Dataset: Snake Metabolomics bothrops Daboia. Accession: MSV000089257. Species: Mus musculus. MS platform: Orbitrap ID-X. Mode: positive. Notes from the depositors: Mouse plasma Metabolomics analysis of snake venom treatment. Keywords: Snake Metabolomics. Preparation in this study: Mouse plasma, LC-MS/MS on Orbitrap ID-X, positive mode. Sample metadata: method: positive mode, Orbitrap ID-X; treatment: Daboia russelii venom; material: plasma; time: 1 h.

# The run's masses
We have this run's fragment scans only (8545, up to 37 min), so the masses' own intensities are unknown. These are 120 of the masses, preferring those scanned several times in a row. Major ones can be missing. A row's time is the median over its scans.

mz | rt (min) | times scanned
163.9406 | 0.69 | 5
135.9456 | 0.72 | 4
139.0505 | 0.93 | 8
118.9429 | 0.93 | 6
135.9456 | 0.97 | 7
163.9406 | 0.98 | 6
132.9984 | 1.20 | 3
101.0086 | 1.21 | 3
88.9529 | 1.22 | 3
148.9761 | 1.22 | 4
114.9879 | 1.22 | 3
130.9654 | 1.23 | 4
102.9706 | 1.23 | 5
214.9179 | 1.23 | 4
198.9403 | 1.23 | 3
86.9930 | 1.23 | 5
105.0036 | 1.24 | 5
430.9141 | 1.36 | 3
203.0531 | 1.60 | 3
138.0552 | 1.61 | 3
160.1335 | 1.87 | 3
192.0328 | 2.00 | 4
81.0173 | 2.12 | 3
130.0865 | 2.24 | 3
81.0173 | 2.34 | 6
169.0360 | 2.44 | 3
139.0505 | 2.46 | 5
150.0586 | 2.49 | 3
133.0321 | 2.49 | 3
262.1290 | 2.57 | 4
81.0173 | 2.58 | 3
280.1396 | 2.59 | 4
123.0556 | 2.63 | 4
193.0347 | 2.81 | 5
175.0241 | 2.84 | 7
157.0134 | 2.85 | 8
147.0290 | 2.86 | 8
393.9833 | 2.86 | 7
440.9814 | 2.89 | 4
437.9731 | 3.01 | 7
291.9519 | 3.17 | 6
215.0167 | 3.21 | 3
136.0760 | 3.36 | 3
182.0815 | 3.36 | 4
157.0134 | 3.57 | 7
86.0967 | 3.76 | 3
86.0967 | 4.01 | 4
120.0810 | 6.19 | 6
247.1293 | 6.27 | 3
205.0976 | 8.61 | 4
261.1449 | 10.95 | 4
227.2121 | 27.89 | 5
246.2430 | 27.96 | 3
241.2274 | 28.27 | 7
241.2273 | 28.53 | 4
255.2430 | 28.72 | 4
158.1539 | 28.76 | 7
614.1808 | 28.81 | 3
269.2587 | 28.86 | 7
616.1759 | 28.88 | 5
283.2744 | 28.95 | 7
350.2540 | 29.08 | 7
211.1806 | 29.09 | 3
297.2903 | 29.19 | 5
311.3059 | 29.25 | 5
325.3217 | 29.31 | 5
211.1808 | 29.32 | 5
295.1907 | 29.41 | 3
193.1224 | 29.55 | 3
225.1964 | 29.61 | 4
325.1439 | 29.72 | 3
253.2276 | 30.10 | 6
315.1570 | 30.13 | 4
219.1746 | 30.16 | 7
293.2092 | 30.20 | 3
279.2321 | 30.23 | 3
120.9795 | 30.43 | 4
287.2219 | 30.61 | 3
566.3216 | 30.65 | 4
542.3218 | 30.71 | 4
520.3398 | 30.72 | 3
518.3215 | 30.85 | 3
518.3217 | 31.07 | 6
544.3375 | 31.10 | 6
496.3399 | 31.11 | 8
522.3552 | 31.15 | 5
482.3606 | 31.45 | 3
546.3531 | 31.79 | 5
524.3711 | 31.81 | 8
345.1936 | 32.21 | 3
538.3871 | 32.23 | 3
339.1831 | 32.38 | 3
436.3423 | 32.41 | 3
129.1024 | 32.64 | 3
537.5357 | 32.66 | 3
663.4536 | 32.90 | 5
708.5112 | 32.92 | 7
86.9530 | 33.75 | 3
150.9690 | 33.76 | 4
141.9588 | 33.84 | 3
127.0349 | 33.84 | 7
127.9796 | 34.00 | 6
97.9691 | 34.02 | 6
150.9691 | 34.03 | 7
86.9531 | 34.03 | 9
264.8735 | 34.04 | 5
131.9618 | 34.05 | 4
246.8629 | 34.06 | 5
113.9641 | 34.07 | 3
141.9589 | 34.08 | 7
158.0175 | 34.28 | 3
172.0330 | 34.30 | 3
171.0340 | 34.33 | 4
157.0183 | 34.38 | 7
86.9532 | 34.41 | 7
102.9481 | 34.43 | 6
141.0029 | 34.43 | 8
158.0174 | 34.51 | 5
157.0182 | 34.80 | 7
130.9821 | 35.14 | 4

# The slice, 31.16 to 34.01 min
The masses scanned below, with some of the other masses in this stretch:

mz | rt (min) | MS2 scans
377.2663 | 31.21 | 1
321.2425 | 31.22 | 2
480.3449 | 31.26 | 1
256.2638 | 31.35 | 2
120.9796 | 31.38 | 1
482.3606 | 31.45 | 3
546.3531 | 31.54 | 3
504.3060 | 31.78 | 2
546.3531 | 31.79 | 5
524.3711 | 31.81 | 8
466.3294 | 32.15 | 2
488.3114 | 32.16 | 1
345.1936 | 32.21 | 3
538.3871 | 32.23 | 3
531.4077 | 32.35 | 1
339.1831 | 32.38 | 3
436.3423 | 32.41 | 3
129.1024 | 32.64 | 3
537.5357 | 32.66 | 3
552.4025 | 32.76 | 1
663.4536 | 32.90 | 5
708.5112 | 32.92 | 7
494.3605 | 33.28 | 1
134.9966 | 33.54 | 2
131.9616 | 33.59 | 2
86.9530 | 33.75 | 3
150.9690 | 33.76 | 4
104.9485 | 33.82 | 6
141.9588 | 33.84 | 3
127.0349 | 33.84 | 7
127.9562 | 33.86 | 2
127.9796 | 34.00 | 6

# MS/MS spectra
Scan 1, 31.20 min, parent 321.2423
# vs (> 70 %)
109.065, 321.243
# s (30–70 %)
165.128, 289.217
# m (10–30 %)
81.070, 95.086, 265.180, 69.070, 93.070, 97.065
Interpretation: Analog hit: FA 18:2;O | [M+H-H2O]+ | delta +42.0106 | +C2H2O. Ion formula C20H33O3+. The formula is firmer than the structure.
Fragment ions:
  m/z 69.070 C5H9+
  m/z 81.070 C6H9+
  m/z 93.070 C7H9+
  m/z 95.086 C7H11+
  m/z 97.065 C6H9O+
  m/z 109.065 C7H9O+
  m/z 165.128 C11H17O+
  m/z 321.243 C20H33O3+ (precursor)

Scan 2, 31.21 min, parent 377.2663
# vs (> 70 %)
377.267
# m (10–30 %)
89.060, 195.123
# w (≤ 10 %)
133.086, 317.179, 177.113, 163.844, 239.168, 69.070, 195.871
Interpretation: Formula candidates: C18H37N2O6+ 0.11.

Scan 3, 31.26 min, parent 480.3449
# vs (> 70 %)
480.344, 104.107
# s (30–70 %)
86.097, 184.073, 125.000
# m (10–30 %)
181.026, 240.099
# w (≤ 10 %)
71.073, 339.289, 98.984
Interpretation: Likely formula C24H50NO6P ([M+H]+, ion C24H51NO6P+). Estimated probability 0.98. Class: Glycerophospholipids.
Fragment ions:
  m/z 86.097 C5H12N+
  m/z 104.107 C5H14NO+
  m/z 125.000 C2H6O4P+
  m/z 181.026 C5H10O5P+
  m/z 184.073 C5H15NO4P+
  m/z 240.099 C8H19NO5P+
  m/z 480.344 C24H51NO6P+ (precursor)

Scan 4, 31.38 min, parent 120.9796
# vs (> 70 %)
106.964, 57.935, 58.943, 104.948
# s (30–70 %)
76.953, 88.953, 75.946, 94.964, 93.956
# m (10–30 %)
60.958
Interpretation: Likely inorganic or metal-containing ion. Estimated probability 0.80.

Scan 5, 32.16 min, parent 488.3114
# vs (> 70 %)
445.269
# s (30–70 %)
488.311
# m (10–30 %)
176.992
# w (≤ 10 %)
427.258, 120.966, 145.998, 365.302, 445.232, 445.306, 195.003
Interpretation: Probably LPE O-18:1, C23H48NO6P, as [M+Na]+. Estimated probability 0.72.
Fragment ions:
  m/z 145.998 C2H6NNaO3P+
  m/z 176.992 C3H7NaO5P+
  m/z 427.258 C21H41NaO5P+
  m/z 445.269 C21H43NaO6P+
  m/z 488.311 C23H48NNaO6P+ (precursor)

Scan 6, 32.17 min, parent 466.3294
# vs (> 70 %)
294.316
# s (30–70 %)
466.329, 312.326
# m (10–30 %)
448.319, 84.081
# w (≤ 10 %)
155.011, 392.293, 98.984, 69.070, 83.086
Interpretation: Appears at about the same time as scan 5, and together they fit one molecule, C23H48NO6P, as [M+Na]+ there and [M+H]+ here. The ion is then C23H49NO6P+.
Fragment ions:
  m/z 84.081 C5H10N+
  m/z 155.011 C3H8O5P+
  m/z 294.316 C20H40N+
  m/z 312.326 C20H42NO+
  m/z 392.293 C20H43NO4P+
  m/z 448.319 C23H47NO5P+
  m/z 466.329 C23H49NO6P+ (precursor)

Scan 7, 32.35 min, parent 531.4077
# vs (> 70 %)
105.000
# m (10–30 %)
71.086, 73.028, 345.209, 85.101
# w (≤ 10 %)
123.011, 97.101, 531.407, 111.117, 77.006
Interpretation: [M+H]+ of C30H58O5S; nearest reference CCCCCCCCCCCCOC(=O)CCSCCC(=O)OCCCCCCC(O)CCCCC, or a close isomer. Branching and double-bond position are not determined by this spectrum. (Carboxylic acids and derivatives).
Fragment ions:
  m/z 71.086 C5H11+
  m/z 73.028 C3H5O2+
  m/z 77.006 C2H5OS+
  m/z 85.101 C6H13+
  m/z 97.101 C7H13+
  m/z 105.000 C3H5O2S+
  m/z 111.117 C8H15+
  m/z 123.011 C3H7O3S+
  m/z 345.209 C18H33O4S+
  m/z 531.407 C30H59O5S+ (precursor)

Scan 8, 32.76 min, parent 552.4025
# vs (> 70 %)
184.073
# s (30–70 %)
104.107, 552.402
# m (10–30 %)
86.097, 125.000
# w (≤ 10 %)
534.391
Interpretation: lysophosphatidylcholine; LPC 20:0; C28H58NO7P; [M+H]+.
Fragment ions:
  m/z 86.097 C5H12N+
  m/z 104.107 C5H14NO+
  m/z 125.000 C2H6O4P+
  m/z 184.073 C5H15NO4P+
  m/z 534.391 C28H57NO6P+
  m/z 552.402 C28H59NO7P+ (precursor)

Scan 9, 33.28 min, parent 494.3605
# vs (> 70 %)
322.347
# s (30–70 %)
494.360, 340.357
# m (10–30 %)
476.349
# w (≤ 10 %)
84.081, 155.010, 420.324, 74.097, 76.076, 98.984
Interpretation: [M+H]+ of LPE O-20:1, C25H52NO6P; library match, given at the level the spectrum supports. Class: ether lysophosphatidylethanolamine.
Fragment ions:
  m/z 84.081 C5H10N+
  m/z 155.010 C3H8O5P+
  m/z 322.347 C22H44N+
  m/z 340.357 C22H46NO+
  m/z 494.360 C25H53NO6P+ (precursor)

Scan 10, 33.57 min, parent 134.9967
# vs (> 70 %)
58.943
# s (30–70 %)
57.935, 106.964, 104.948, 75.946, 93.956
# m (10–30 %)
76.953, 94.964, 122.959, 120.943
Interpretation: Likely inorganic or metal-containing ion. Estimated probability 0.80.

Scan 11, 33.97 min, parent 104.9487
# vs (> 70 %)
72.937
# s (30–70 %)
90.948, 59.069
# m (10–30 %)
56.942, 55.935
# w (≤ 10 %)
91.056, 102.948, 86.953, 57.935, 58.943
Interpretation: Likely inorganic or metal-containing ion. Estimated probability 0.80.

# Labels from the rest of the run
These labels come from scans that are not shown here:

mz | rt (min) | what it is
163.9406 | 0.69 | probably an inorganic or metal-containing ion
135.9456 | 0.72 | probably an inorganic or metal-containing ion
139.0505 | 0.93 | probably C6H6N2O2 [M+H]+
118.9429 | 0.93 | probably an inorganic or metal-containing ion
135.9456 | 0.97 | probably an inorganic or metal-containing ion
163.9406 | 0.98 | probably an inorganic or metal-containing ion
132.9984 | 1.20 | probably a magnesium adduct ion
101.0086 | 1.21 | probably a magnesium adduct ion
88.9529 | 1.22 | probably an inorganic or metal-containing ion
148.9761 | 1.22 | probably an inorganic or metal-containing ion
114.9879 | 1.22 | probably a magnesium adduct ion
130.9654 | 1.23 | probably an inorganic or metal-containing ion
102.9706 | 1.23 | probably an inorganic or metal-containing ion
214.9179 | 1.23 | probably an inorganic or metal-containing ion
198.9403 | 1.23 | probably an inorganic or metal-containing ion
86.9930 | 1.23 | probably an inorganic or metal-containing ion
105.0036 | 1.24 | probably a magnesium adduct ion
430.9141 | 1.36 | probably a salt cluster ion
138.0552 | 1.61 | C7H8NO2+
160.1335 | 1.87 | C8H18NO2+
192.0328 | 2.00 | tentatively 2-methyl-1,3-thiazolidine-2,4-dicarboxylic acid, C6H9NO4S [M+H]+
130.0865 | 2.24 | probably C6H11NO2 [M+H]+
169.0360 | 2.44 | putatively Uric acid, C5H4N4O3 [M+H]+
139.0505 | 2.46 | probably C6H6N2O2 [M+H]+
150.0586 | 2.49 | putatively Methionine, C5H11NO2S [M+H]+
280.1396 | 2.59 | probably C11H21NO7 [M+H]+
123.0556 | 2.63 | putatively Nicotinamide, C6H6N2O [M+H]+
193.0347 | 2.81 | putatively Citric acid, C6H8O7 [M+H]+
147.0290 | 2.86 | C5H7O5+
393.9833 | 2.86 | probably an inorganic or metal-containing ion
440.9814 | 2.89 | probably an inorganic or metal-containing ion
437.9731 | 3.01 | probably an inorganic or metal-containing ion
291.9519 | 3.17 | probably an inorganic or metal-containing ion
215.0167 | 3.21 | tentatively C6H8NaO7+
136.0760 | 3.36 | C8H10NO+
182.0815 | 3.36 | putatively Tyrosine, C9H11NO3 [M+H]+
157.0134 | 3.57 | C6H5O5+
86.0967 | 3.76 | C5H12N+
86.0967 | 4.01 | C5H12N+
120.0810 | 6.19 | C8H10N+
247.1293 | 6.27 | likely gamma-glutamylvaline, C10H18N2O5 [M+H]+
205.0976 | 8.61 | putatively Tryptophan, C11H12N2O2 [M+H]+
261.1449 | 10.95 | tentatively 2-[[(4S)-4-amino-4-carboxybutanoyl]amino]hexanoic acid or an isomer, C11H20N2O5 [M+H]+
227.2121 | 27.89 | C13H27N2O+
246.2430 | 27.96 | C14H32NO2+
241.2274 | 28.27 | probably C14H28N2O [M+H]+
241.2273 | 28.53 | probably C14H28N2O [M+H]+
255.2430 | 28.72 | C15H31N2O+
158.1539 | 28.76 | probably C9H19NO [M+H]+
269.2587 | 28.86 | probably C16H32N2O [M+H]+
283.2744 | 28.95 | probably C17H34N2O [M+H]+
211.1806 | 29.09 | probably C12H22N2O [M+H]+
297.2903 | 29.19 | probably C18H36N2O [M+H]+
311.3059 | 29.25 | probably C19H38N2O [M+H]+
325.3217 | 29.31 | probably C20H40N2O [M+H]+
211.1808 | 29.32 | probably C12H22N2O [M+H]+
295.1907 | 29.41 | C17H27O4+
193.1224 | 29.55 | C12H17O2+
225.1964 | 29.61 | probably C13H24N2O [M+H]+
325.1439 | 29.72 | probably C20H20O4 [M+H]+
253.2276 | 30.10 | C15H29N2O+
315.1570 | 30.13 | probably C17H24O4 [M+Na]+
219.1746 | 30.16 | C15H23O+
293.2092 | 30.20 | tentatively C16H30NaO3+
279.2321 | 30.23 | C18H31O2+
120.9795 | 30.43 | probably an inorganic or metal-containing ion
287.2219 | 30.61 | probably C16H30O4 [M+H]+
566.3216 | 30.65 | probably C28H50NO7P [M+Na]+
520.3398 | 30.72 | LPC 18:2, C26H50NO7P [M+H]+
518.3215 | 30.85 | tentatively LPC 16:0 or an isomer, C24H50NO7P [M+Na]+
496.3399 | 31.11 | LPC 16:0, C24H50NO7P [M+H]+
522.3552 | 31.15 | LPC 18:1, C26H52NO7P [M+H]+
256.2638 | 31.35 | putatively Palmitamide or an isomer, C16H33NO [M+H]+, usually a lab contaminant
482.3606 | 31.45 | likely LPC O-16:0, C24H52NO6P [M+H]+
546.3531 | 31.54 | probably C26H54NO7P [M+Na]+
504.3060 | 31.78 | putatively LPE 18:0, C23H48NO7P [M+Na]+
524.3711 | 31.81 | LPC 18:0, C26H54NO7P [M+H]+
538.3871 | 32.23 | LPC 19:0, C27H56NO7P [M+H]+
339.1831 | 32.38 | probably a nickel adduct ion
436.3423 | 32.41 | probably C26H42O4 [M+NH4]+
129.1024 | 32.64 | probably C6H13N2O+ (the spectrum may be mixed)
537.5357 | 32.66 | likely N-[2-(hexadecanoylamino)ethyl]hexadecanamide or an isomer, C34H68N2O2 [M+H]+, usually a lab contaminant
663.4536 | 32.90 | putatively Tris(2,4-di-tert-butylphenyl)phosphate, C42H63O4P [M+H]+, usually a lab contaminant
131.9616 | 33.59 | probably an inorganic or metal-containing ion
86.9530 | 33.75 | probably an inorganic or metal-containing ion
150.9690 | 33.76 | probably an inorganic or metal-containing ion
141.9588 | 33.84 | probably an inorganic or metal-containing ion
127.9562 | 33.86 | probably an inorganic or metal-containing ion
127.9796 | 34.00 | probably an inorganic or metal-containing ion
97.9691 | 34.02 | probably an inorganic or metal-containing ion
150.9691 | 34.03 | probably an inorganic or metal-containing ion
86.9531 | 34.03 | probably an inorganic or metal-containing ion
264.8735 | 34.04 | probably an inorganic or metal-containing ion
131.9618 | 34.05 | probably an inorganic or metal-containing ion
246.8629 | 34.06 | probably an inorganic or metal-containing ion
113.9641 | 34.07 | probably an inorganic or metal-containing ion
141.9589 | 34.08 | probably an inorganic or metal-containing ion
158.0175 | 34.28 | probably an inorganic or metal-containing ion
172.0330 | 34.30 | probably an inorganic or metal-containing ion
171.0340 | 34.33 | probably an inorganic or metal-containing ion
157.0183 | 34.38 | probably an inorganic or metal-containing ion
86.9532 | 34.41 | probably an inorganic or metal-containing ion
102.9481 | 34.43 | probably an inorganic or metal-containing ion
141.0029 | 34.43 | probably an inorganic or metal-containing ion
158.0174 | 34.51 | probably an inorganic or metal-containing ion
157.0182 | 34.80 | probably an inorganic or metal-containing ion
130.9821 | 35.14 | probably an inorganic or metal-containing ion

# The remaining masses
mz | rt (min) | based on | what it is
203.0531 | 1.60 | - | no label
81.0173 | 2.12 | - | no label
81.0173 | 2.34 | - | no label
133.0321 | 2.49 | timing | probably [M+H-NH3]+ of the molecule that gives 150.0586 (putatively Methionine)
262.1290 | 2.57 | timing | probably [M+H-H2O]+ of the molecule that gives 280.1396 (C11H21NO7)
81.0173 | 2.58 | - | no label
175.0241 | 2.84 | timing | probably [M+H-H2O]+ of the molecule that gives 193.0347 (putatively Citric acid)
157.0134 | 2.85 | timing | probably [M+H-2H2O]+ of the molecule that gives 193.0347 (putatively Citric acid)
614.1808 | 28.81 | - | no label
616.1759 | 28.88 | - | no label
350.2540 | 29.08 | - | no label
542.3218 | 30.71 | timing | probably [M+Na]+ of the molecule that gives 520.3398 (LPC 18:2)
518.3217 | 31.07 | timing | probably [M+Na]+ of the molecule that gives 496.3399 (LPC 16:0)
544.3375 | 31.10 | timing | probably [M+Na]+ of the molecule that gives 522.3552 (LPC 18:1)
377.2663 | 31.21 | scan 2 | no label
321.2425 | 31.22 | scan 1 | C20H33O3+
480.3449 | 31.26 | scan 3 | probably C24H50NO6P [M+H]+
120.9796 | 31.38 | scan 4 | probably an inorganic or metal-containing ion
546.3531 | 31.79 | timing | probably [M+Na]+ of the molecule that gives 524.3711 (LPC 18:0)
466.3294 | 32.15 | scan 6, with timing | probably [M+H]+ of the molecule that gives 488.3114 (likely LPE O-18:1)
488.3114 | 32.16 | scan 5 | likely LPE O-18:1, C23H48NO6P [M+Na]+
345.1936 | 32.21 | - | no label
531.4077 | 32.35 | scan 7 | tentatively CCCCCCCCCCCCOC(=O)CCSCCC(=O)OCCCCCCC(O)CCCCC or an isomer, C30H58O5S [M+H]+, usually a lab contaminant
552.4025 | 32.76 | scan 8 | LPC 20:0, C28H58NO7P [M+H]+
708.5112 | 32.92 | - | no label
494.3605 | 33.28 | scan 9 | putatively LPE O-20:1, C25H52NO6P [M+H]+
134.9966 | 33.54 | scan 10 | probably an inorganic or metal-containing ion
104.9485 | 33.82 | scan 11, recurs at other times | probably an inorganic or metal-containing ion (perhaps background, or a peak's tail)
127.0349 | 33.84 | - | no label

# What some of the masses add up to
- At 2.49 min, 2 masses probably come from one molecule, putatively Methionine (C5H11NO2S): 150.0586 [M+H]+ and 133.0321 [M+H-NH3]+.
- At 2.59 min, 2 masses probably come from one molecule, C11H21NO7: 280.1396 [M+H]+ and 262.1290 [M+H-H2O]+.
- At 2.81 min, 3 masses probably come from one molecule, putatively Citric acid (C6H8O7): 193.0347 [M+H]+, 175.0241 [M+H-H2O]+ and 157.0134 [M+H-2H2O]+.
- At 30.72 min, 2 masses probably come from one molecule, LPC 18:2 (C26H50NO7P): 520.3398 [M+H]+ and 542.3218 [M+Na]+.
- At 31.11 min, 2 masses probably come from one molecule, LPC 16:0 (C24H50NO7P): 496.3399 [M+H]+ and 518.3217 [M+Na]+.
- At 31.15 min, 2 masses probably come from one molecule, LPC 18:1 (C26H52NO7P): 522.3552 [M+H]+ and 544.3375 [M+Na]+.
- At 31.81 min, 2 masses probably come from one molecule, LPC 18:0 (C26H54NO7P): 524.3711 [M+H]+ and 546.3531 [M+Na]+.
- At 32.16 min, 2 masses probably come from one molecule, likely LPE O-18:1 (C23H48NO6P): 488.3114 [M+Na]+ and 466.3294 [M+H]+.